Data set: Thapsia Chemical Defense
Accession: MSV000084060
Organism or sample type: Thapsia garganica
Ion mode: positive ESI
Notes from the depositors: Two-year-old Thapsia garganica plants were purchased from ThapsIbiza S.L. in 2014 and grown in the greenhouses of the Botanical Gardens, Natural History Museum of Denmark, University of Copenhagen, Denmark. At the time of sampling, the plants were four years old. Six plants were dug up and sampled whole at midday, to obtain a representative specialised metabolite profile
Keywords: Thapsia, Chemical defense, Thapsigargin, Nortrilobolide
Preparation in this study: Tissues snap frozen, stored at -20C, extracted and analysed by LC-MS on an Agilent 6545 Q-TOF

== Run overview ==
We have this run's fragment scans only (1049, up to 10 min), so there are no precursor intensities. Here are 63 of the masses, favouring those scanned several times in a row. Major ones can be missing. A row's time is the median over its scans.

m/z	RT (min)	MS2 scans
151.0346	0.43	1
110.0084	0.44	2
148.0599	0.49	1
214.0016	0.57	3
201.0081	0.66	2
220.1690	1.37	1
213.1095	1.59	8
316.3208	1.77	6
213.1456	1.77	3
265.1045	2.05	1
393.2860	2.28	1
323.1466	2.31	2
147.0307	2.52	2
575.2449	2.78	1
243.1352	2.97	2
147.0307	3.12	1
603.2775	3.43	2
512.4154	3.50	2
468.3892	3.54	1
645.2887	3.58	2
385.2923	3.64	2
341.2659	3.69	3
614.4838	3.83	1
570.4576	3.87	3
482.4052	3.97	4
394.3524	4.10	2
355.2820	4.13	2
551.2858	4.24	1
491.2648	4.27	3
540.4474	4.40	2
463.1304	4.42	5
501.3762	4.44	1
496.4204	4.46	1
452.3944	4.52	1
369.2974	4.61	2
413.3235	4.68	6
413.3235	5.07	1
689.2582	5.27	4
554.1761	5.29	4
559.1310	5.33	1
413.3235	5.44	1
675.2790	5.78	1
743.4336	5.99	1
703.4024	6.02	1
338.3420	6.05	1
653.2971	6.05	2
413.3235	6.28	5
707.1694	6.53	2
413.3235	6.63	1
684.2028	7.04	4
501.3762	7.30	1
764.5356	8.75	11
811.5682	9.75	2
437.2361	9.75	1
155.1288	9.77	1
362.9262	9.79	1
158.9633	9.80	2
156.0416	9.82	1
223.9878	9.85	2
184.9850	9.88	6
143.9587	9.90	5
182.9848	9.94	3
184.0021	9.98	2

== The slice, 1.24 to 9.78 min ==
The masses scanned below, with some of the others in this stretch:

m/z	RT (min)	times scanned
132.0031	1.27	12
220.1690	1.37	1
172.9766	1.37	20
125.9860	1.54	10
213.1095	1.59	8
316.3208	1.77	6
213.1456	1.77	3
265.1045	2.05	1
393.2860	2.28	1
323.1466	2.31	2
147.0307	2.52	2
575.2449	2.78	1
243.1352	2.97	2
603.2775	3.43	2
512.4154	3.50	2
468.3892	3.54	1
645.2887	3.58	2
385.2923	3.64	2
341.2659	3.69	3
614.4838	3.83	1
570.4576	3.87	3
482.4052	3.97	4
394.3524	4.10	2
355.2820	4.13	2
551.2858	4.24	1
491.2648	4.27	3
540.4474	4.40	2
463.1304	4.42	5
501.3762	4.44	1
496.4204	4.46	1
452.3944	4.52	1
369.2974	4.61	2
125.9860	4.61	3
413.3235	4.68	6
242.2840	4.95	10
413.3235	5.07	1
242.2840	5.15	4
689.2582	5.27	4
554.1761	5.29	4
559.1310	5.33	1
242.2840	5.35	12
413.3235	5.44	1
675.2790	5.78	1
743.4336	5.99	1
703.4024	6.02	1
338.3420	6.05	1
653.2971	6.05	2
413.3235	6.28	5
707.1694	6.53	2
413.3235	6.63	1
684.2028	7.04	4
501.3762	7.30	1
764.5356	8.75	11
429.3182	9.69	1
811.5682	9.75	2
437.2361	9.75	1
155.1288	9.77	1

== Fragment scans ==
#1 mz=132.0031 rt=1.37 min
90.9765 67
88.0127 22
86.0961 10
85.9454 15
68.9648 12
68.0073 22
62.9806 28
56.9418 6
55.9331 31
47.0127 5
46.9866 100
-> Likely inorganic or metal-containing ion. (p = 0.80)

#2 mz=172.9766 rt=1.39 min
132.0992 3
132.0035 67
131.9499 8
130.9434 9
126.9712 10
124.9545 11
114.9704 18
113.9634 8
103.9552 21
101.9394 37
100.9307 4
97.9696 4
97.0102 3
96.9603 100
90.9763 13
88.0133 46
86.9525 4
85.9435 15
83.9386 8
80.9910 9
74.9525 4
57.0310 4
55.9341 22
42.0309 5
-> Likely inorganic or metal-containing ion. (p = 0.80)

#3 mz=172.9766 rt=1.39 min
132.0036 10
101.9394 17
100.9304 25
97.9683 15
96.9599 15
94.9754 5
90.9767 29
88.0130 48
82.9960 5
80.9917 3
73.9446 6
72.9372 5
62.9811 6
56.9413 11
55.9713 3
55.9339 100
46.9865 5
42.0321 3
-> Likely inorganic or metal-containing ion. (p = 0.80)

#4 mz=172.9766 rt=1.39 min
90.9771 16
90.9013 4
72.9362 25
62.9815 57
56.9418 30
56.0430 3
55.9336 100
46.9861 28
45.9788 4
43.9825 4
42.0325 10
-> Likely inorganic or metal-containing ion. (p = 0.80)

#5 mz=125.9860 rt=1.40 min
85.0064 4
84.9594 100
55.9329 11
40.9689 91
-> Likely inorganic or metal-containing ion. (p = 0.80)

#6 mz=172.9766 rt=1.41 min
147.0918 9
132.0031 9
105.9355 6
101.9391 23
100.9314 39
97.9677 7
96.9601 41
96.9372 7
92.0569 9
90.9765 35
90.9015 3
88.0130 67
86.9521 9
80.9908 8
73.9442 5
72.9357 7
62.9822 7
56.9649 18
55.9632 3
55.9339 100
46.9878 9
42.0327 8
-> Likely inorganic or metal-containing ion. (p = 0.80)

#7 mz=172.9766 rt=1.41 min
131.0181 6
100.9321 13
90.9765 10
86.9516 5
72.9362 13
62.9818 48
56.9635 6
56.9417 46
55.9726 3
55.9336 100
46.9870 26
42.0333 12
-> Likely inorganic or metal-containing ion. (p = 0.80)

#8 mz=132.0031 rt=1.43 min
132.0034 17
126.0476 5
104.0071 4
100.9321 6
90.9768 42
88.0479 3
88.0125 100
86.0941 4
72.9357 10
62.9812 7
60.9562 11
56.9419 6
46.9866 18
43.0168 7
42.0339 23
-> Reads as salt cluster ion (C3H4NO2Na2+). This scan alone may not settle the call. (p = 0.95)

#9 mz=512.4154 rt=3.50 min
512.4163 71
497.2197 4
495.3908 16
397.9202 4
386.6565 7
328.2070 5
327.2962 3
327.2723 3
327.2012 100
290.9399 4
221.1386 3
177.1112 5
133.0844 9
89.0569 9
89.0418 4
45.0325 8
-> Likely formula C26H54O8 ([M+NH4]+, ion C26H58NO8+). (p = 0.81). Class: Organooxygen compounds. This scan alone may not settle the call.
Assigned peaks: 512.4163 precursor; 495.3908 C26H55O8+ (loss of NH3); 327.2012 C14H31O8+ (loss of C12H27N); 177.1112 C8H17O4+; 133.0844 C6H13O3+; 45.0325 C2H5O+
Candidates for C26H54O8 [M+NH4]+, with the chance of each: Dodecylheptaglycol, CCCCCCCCCCCCOCCOCCOCCOCCOCCOCCOCCO: 0.39; other: 0.61

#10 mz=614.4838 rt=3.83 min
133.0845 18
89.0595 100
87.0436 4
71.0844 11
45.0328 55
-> Likely formula C31H64O10 ([M+NH4]+, ion C31H68NO10+). (p = 0.81). Class: Organooxygen compounds.
Assigned peaks: 133.0845 C6H13O3+; 89.0595 C4H9O2+; 71.0844 C5H11+; 45.0328 C2H5O+
Candidates for C31H64O10 [M+NH4]+, with the chance of each: CCCCCCCCCCCCCOCCOCCOCCOCCOCCOCCOCCOCCOCCO: 0.33; CC(C)CCCCCCCCCCOCCOCCOCCOCCOCCOCCOCCOCCOCCO: 0.05; other: 0.62

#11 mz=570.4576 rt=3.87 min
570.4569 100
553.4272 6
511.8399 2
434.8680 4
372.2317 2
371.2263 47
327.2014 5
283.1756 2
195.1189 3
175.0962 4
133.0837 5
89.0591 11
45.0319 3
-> Likely formula C29H60O9 ([M+NH4]+, ion C29H64NO9+). (p = 0.91).
Assigned peaks: 570.4569 precursor; 553.4272 C29H61O9+ (loss of NH3); 371.2263 C16H35O9+ (loss of C13H29N); 327.2014 C14H31O8+; 175.0962 C8H15O4+; 89.0591 C4H9O2+
Candidates for C29H60O9 [M+NH4]+, with the chance of each: CCCCCCCCCCCC(C)OCCOCCOCCOCCOCCOCCOCCOCCO: 0.23; CCCCCCCCCCCCCOCCOCCOCCOCCOCCOCCOCCOCCO: 0.06; CCCCCCC(CCCCCC)OCCOCCOCCOCCOCCOCCOCCOCCO (in silico): 0.03; other: 0.68

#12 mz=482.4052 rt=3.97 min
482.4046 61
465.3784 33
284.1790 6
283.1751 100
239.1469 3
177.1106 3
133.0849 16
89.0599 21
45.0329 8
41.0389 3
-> Likely formula C25H52O7 ([M+NH4]+, ion C25H56NO7+). (p = 0.93). Class: Organooxygen compounds.
Assigned peaks: 482.4046 precursor; 465.3784 C25H53O7+ (loss of NH3); 283.1751 C12H27O7+ (loss of C13H29N); 45.0329 C2H5O+
Candidates for C25H52O7 [M+NH4]+, with the chance of each: CCCCCCCCCCCCCOCCOCCOCCOCCOCCOCCO: 0.20; CCCCCCCCCCCC(C)OCCOCCOCCOCCOCCOCCO (in silico): 0.10; other: 0.70

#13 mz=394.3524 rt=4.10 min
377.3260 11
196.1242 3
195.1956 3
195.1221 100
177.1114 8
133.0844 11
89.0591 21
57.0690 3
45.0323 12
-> Likely formula C21H44O5 ([M+NH4]+, ion C21H48NO5+). (p = 0.95). Class: Organooxygen compounds.
Assigned peaks: 377.3260 C21H45O5+ (loss of NH3); 195.1221 C8H19O5+ (loss of C13H29N); 45.0323 C2H5O+
Candidates for C21H44O5 [M+NH4]+, with the chance of each: 2-[2-[2-(2-tridecoxyethoxy)ethoxy]ethoxy]ethanol, CCCCCCCCCCCCCOCCOCCOCCOCCO: 0.13; 2-[2-[2-(2-tridecan-7-yloxyethoxy)ethoxy]ethoxy]ethanol, CCCCCCC(CCCCCC)OCCOCCOCCOCCO: 0.06; CCCCCCCCCCCC(C)OCCOCCOCCOCCO (in silico): 0.04; other: 0.77

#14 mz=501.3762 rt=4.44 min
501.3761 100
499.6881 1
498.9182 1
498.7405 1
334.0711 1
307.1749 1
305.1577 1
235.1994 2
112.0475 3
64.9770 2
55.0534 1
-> Best ion formula, uncertain: C26H54NaO7+.

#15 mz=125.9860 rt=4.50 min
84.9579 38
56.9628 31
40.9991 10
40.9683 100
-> Likely inorganic or metal-containing ion. This scan alone may not settle the call. (p = 0.61)

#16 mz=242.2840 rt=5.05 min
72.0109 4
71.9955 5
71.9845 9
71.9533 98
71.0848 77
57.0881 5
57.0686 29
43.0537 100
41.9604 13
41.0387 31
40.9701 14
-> Composition C16H36N+; not identified further. (p = 1.00). Class: Organonitrogen compounds.
Assigned peaks: 71.0848 C5H11+ (loss of C11H25N); 57.0686 C4H9+ (loss of C12H27N); 43.0537 C3H7+ (loss of C13H29N); 41.0387 C3H5+

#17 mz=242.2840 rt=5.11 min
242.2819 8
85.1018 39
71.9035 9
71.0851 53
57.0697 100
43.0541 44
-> Composition C16H36N+; not identified further. (p = 1.00). Class: Organonitrogen compounds.
Assigned peaks: 242.2819 precursor; 85.1018 C6H13+ (loss of C10H23N); 71.0851 C5H11+ (loss of C11H25N); 57.0697 C4H9+ (loss of C12H27N); 43.0541 C3H7+ (loss of C13H29N)

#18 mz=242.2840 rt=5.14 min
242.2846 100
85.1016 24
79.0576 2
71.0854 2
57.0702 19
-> Composition C16H36N+; not identified further. (p = 1.00). Class: Organonitrogen compounds.
Assigned peaks: 242.2846 precursor; 85.1016 C6H13+ (loss of C10H23N); 71.0854 C5H11+ (loss of C11H25N); 57.0702 C4H9+ (loss of C12H27N)

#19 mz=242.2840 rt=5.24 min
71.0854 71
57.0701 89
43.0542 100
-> Composition C16H36N+; not identified further. (p = 1.00). Class: Organonitrogen compounds.
Assigned peaks: 71.0854 C5H11+ (loss of C11H25N); 57.0701 C4H9+ (loss of C12H27N); 43.0542 C3H7+ (loss of C13H29N)

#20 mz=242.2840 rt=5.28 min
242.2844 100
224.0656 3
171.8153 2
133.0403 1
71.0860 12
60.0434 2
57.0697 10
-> Composition C16H36N+; not identified further. (p = 1.00). Class: Organonitrogen compounds.
Assigned peaks: 242.2844 precursor; 71.0860 C5H11+ (loss of C11H25N); 57.0697 C4H9+ (loss of C12H27N)

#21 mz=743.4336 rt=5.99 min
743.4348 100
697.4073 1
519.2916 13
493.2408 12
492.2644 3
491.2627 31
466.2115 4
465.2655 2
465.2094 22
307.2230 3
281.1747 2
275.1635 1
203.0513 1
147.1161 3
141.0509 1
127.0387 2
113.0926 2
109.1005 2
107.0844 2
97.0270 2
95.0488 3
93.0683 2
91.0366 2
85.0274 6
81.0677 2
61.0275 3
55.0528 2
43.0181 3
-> Ranked ion formulas (unconfirmed): C40H64NaO11+ 0.12.

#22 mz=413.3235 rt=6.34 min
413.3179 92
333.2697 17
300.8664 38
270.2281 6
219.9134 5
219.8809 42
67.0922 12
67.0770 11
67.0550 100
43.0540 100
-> Unknown.

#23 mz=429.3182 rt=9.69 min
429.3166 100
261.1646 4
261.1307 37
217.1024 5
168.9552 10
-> Composition C22H46NaO6+; not identified further. (p = 0.92).
Assigned peaks: 429.3166 precursor; 261.1307 C10H22NaO6+ (loss of C12H24)

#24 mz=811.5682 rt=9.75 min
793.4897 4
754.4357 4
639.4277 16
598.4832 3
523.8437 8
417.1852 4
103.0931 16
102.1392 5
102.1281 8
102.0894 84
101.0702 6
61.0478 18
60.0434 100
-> No confident match or formula.

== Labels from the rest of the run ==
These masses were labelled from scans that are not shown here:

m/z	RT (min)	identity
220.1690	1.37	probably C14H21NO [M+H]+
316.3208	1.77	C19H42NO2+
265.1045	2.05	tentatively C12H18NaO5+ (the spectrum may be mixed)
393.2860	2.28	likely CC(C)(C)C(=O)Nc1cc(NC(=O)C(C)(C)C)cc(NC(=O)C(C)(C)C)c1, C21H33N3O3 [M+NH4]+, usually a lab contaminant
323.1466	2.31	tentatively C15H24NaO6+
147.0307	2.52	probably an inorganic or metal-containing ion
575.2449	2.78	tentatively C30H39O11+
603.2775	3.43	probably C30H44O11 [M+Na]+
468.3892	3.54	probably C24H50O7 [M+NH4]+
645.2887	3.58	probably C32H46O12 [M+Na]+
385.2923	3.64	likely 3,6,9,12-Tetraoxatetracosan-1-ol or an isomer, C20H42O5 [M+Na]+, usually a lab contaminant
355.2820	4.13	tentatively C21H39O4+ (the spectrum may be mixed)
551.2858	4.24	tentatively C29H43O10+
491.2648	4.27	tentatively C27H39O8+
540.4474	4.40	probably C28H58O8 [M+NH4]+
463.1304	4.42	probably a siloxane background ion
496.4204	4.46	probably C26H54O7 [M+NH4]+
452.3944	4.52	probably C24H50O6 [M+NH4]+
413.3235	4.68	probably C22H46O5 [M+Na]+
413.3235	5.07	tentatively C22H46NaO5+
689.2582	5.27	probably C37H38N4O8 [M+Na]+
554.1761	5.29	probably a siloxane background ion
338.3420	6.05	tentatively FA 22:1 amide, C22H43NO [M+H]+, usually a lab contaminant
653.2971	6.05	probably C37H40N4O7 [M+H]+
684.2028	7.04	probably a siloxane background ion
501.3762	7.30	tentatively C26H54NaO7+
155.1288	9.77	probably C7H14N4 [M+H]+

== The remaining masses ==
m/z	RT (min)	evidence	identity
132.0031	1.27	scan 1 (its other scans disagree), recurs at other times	probably an inorganic or metal-containing ion (perhaps background, or a peak's tail)
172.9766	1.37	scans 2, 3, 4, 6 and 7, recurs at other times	probably an inorganic or metal-containing ion (perhaps background, or a peak's tail)
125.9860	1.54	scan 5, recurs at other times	probably an inorganic or metal-containing ion (perhaps background, or a peak's tail)
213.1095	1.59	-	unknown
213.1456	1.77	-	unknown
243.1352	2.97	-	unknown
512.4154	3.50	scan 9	probably C26H54O8 [M+NH4]+
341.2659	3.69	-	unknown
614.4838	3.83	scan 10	probably C31H64O10 [M+NH4]+
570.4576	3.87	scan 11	probably C29H60O9 [M+NH4]+
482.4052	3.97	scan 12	probably C25H52O7 [M+NH4]+
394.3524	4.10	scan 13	probably C21H44O5 [M+NH4]+
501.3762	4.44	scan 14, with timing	probably [M+Na]+ of the molecule that gives 496.4204 (C26H54O7)
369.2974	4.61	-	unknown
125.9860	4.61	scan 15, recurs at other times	probably an inorganic or metal-containing ion (perhaps background, or a peak's tail)
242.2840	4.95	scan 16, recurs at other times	C16H36N+ (perhaps background, or a peak's tail)
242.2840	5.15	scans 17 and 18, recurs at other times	C16H36N+ (perhaps background, or a peak's tail)
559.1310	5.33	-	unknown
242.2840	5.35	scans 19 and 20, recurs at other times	C16H36N+ (perhaps background, or a peak's tail)
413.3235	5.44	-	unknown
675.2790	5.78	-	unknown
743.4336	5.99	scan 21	unknown
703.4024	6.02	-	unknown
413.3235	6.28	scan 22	unknown
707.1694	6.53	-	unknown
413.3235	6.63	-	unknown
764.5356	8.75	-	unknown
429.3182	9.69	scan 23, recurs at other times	C22H46NaO6+ (perhaps background, or a peak's tail)
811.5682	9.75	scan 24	unknown
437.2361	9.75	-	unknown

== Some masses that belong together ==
- At 4.46 min, 2 masses probably come from one molecule, C26H54O7: 496.4204 [M+NH4]+ and 501.3762 [M+Na]+.